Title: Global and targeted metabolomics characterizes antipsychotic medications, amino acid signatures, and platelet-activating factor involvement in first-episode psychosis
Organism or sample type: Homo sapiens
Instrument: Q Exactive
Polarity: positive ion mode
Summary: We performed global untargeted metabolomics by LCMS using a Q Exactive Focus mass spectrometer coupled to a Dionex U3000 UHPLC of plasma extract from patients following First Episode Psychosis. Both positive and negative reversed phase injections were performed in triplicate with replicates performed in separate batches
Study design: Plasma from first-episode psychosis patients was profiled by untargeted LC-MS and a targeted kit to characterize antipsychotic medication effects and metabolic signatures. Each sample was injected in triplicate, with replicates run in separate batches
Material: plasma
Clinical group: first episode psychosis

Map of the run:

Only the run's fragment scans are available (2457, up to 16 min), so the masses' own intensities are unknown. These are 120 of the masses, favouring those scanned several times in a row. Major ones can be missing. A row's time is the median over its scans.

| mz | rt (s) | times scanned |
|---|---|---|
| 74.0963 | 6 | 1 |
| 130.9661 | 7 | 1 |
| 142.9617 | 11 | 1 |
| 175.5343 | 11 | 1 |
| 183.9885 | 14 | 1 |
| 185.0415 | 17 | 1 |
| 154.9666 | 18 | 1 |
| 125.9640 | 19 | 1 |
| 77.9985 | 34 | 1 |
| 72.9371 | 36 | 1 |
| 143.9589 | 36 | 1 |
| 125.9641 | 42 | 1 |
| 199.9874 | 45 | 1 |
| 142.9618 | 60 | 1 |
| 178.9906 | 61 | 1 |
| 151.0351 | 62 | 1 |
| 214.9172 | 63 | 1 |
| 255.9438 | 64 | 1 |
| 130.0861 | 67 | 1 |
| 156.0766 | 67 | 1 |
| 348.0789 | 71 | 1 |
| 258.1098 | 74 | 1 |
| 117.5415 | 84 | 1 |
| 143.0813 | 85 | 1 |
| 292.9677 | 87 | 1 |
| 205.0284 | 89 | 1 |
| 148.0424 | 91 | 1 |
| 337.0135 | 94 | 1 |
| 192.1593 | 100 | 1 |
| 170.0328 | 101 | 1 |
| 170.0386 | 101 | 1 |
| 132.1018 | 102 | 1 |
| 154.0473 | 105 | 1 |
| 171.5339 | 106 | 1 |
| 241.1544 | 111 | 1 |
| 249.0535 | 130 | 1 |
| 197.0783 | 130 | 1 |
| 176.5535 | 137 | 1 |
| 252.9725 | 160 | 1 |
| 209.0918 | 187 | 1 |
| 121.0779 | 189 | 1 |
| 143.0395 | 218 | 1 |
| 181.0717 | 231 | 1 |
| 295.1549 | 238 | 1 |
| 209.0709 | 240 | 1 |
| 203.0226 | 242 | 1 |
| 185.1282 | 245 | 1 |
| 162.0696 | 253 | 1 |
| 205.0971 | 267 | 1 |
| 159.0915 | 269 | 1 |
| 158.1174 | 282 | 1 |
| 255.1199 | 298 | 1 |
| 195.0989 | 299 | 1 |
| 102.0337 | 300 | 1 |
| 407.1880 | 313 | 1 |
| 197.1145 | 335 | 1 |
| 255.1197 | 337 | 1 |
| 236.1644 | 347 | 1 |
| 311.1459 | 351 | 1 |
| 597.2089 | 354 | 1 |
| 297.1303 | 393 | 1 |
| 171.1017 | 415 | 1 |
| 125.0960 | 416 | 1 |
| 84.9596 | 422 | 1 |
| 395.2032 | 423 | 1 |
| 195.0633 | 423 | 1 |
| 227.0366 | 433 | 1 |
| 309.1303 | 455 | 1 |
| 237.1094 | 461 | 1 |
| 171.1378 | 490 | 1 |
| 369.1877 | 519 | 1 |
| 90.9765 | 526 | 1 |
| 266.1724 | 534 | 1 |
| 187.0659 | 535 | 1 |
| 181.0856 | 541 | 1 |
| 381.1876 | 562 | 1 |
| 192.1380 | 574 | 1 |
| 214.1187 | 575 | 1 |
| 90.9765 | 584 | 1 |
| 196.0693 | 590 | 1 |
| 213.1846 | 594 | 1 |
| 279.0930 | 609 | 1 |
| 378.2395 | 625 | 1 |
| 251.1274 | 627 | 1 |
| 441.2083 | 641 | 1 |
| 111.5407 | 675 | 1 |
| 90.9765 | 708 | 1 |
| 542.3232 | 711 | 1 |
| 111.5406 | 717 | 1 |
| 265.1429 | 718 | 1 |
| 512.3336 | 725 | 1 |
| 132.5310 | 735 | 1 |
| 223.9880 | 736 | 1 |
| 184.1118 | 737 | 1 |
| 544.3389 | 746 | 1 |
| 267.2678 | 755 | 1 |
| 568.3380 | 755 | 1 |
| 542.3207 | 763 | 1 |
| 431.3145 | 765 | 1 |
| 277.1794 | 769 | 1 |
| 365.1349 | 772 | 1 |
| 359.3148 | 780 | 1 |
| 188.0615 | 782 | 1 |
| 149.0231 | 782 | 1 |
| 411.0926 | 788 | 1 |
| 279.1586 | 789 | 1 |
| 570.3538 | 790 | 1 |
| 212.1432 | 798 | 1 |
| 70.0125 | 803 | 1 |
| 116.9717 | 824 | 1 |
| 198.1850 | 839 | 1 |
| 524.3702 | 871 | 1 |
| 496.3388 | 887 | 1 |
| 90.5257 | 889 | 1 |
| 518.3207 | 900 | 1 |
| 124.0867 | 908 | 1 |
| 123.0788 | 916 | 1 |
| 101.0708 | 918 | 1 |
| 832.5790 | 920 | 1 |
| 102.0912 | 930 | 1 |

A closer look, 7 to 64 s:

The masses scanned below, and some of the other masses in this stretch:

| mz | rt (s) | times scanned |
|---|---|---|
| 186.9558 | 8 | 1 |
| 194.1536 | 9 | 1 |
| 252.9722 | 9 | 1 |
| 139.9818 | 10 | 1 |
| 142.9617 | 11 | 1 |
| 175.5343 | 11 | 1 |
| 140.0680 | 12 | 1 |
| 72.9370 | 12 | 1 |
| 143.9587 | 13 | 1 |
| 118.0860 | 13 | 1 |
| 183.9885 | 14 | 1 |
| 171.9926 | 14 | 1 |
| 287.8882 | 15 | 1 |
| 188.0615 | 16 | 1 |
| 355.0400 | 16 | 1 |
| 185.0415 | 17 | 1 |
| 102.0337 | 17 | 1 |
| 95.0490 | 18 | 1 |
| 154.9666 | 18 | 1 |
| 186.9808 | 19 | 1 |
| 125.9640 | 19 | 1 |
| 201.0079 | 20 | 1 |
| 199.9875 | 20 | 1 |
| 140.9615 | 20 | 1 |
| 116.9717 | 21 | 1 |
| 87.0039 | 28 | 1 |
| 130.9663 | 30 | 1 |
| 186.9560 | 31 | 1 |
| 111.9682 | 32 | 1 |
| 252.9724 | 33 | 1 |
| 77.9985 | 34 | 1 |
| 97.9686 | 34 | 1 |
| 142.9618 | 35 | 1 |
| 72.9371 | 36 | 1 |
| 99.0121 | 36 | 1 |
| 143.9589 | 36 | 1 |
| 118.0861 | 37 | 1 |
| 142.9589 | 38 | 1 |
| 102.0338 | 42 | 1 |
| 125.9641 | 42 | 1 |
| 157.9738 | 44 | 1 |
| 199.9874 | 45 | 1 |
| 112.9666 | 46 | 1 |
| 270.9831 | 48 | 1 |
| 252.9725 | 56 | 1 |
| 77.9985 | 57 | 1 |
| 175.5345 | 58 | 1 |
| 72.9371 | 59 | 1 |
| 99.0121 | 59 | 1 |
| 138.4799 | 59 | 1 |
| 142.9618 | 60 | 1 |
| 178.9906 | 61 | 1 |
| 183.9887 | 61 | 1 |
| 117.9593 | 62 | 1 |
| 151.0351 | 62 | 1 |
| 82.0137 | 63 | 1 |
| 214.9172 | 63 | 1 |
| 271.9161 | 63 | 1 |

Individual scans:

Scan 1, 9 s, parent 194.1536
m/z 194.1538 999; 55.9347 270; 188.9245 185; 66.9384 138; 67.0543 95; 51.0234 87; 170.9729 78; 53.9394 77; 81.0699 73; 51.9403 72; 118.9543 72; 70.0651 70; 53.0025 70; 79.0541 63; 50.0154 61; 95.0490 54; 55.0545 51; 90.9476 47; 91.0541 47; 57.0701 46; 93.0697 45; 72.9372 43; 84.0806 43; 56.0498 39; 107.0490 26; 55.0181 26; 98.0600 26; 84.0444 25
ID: Tentative composition C12H20NO+.

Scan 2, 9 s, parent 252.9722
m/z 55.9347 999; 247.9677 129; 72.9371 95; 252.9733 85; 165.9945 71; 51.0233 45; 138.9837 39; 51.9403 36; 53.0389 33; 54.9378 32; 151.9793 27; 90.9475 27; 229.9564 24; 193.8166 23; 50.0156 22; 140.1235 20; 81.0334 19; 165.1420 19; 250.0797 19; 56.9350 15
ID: Likely inorganic or metal-containing ion.

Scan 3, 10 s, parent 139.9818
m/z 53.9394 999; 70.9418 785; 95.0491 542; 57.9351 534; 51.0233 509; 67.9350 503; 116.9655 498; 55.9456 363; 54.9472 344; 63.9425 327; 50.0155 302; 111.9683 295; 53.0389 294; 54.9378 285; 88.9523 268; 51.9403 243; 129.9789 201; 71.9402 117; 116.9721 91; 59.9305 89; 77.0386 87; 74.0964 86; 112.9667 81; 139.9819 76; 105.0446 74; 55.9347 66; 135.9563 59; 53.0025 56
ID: Likely inorganic or metal-containing ion.

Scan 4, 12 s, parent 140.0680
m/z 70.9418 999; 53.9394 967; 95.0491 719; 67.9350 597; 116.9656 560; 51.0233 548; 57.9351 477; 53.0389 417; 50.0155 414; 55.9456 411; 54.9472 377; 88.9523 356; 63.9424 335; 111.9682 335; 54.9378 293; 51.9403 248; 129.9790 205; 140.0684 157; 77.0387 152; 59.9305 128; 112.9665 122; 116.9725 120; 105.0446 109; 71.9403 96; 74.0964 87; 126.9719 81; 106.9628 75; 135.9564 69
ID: Ion formula C5H11NNaO2+; adduct and structure open. This ion alone may not settle the call. Some main peaks are unassigned, so the spectrum may be mixed.

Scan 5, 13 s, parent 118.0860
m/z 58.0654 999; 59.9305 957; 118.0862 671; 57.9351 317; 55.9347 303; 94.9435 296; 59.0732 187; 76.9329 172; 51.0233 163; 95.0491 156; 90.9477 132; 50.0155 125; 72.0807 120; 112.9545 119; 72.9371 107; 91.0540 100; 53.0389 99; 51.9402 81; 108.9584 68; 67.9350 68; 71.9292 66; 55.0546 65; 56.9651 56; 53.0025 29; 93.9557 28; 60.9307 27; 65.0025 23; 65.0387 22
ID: Ion formula C5H12NO2+; adduct and structure open. Some main peaks are unassigned, so the spectrum may be mixed.

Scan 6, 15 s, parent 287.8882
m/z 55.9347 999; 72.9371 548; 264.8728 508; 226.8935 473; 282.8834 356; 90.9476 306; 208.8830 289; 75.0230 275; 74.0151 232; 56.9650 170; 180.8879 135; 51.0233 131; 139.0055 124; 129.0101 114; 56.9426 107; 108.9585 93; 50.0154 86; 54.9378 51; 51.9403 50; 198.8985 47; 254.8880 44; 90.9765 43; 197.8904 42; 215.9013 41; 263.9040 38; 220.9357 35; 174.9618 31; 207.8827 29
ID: Likely inorganic or metal-containing ion.

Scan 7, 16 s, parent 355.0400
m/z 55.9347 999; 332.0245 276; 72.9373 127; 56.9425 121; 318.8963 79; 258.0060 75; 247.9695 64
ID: Likely inorganic or metal-containing ion.

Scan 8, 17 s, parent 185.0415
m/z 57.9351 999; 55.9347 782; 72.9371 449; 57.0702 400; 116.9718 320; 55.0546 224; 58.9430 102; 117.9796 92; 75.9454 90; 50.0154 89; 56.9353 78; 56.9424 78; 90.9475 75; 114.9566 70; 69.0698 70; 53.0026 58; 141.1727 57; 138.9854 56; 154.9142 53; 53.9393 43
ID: Tentative composition C6H10NaO5+. The call may need more than this one scan. Some main peaks are unassigned, so the spectrum may be mixed.

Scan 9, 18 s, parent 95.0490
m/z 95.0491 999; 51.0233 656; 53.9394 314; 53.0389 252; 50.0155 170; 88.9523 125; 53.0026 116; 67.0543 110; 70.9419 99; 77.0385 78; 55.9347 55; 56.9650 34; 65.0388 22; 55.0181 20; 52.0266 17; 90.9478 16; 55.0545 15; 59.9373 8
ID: [M+H]+ of C6H6O, probably Phenol, Oc1ccccc1. Class: Phenols.
Fragment ions:
50.0155: C4H2+•
51.0233: C4H3+ (C2H4O lost)
53.0026: C3HO+ (C3H6 lost)
53.0389: C4H5+ (C2H2O lost)
67.0543: C5H7+ (CO lost)
77.0385: C6H5+ phenyl
95.0491: precursor
Chance of each structure for C6H6O [M+H]+:
Phenol, Oc1ccccc1 0.76
none of these 0.24

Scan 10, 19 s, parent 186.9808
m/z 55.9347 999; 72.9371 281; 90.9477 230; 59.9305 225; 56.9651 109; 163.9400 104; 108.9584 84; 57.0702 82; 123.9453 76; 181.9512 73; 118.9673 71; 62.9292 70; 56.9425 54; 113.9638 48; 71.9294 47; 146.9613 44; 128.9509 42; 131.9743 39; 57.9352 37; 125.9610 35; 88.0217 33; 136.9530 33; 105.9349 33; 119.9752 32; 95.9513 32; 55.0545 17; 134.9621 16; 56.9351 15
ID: Likely inorganic or metal-containing ion.

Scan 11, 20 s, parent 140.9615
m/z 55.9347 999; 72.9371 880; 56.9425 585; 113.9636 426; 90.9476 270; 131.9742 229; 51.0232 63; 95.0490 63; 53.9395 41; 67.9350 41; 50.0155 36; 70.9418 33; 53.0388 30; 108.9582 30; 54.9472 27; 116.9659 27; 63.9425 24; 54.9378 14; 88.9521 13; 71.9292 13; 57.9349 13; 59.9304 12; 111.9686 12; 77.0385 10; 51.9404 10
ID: Likely inorganic or metal-containing ion.

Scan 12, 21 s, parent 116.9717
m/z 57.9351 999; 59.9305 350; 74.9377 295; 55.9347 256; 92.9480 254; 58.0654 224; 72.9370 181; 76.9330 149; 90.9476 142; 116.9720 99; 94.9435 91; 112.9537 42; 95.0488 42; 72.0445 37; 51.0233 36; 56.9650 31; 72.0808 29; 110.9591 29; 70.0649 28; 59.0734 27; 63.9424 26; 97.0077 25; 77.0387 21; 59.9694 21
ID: Likely inorganic or metal-containing ion.

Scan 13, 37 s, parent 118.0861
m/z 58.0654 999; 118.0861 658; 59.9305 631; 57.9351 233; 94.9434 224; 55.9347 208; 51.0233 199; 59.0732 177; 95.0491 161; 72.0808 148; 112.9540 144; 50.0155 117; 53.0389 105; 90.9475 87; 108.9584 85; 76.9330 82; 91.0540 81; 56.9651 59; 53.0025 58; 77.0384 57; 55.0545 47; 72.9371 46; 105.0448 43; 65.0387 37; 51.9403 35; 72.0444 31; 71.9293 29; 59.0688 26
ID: Ion formula C5H12NO2+; adduct and structure open.
Fragment ions:
50.0155: C4H2+•
51.0233: C4H3+
53.0025: C3HO+
53.0389: C4H5+
55.0545: C4H7+ (CH5NO2 lost)
58.0654: C3H8N+ (C2H4O2 lost)
72.0808: C4H10N+ (CH2O2 lost)
118.0861: precursor

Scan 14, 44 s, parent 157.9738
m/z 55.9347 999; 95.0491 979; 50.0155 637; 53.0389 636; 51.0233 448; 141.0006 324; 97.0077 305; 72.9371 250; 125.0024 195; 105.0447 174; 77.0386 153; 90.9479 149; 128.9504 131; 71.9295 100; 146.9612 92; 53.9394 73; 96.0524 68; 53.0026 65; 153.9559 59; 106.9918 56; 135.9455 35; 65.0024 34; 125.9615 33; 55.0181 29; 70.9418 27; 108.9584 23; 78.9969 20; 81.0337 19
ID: No annotation.

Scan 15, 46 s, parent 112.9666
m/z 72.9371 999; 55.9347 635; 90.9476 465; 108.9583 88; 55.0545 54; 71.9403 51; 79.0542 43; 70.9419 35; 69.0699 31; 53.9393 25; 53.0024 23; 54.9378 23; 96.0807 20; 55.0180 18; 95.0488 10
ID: Likely inorganic or metal-containing ion.

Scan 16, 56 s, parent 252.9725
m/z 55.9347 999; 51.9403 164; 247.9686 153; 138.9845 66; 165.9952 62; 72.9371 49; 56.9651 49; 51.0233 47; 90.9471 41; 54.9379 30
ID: Likely inorganic or metal-containing ion.

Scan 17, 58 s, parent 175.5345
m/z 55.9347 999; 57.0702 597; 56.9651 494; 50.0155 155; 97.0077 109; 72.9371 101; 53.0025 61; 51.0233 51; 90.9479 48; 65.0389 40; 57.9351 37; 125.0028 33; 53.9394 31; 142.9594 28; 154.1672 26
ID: No confident match or formula.

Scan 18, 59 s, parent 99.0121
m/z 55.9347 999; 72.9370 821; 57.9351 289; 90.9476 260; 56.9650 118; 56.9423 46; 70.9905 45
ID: Likely inorganic or metal-containing ion.

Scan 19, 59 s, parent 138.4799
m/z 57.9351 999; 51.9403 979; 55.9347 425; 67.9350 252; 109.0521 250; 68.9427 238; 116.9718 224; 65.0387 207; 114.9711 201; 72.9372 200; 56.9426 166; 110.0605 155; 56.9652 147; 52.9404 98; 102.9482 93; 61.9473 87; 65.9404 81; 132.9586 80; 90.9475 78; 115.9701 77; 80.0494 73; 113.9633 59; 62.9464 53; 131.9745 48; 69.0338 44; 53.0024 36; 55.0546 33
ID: No confident match or formula.

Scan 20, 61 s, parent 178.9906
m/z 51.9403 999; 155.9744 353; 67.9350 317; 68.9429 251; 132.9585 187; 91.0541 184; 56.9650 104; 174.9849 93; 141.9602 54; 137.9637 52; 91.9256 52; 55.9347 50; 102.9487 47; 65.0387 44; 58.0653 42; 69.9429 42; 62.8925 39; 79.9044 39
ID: Likely inorganic or metal-containing ion.

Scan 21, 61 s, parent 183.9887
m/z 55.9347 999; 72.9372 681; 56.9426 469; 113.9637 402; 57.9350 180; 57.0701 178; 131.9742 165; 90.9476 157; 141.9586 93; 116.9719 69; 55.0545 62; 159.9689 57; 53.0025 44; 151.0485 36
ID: Likely inorganic or metal-containing ion.

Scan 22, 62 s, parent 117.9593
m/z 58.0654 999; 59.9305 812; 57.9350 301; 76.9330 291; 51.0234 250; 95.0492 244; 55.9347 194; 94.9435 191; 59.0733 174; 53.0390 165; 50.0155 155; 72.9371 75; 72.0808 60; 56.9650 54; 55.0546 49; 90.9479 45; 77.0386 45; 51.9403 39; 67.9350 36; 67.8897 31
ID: No annotation.

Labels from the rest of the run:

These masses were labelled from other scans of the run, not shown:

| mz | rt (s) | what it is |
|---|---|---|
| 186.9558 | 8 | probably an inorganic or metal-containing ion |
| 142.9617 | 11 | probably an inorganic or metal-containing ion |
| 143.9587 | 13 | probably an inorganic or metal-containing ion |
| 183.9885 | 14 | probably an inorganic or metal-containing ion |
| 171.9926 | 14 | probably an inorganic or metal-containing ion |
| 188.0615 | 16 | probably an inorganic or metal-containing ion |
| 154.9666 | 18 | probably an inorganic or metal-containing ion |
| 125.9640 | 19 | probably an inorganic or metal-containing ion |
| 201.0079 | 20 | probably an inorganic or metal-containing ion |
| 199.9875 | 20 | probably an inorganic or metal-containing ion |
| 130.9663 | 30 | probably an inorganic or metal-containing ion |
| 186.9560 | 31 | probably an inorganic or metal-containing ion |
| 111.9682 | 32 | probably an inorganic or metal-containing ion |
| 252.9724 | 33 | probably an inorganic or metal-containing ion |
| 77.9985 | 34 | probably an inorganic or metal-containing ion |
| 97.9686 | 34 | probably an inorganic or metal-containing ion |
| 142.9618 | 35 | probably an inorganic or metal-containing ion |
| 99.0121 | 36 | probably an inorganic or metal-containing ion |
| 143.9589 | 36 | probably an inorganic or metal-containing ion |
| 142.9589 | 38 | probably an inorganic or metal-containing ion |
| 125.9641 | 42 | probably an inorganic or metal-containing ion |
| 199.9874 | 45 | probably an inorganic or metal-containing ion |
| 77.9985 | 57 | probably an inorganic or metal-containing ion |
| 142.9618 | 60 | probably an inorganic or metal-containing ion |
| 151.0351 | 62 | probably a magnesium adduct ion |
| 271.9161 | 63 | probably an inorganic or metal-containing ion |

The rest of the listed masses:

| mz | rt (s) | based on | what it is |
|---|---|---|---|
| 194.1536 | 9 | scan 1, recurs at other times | tentatively C12H20NO+ (perhaps background, or a peak's tail) |
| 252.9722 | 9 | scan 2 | probably an inorganic or metal-containing ion |
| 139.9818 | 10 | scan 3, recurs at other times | probably an inorganic or metal-containing ion (perhaps background, or a peak's tail) |
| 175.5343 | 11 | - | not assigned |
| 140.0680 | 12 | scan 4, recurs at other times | probably C5H11NNaO2+ (the spectrum may be mixed) (perhaps background, or a peak's tail) |
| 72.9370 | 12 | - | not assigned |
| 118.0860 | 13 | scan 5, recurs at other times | probably C5H12NO2+ (the spectrum may be mixed) (perhaps background, or a peak's tail) |
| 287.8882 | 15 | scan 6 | probably an inorganic or metal-containing ion |
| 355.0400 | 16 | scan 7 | probably an inorganic or metal-containing ion |
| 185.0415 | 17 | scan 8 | tentatively C6H10NaO5+ (the spectrum may be mixed) |
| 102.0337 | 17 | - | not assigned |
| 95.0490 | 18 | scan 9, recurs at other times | likely Phenol, C6H6O [M+H]+ (perhaps background, or a peak's tail) |
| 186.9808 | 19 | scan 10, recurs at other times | probably an inorganic or metal-containing ion (perhaps background, or a peak's tail) |
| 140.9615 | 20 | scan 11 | probably an inorganic or metal-containing ion |
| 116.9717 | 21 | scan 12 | probably an inorganic or metal-containing ion |
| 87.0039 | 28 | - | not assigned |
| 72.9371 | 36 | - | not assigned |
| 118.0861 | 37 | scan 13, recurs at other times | C5H12NO2+ (perhaps background, or a peak's tail) |
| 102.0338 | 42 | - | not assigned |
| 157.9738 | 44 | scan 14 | not assigned |
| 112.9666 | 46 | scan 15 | probably an inorganic or metal-containing ion |
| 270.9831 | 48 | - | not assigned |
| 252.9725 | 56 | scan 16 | probably an inorganic or metal-containing ion |
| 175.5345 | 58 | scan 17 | not assigned |
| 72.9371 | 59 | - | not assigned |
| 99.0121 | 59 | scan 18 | probably an inorganic or metal-containing ion |
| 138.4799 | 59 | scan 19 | not assigned |
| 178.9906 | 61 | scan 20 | probably an inorganic or metal-containing ion |
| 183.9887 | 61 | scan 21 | probably an inorganic or metal-containing ion |
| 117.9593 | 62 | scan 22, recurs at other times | not assigned (perhaps background, or a peak's tail) |
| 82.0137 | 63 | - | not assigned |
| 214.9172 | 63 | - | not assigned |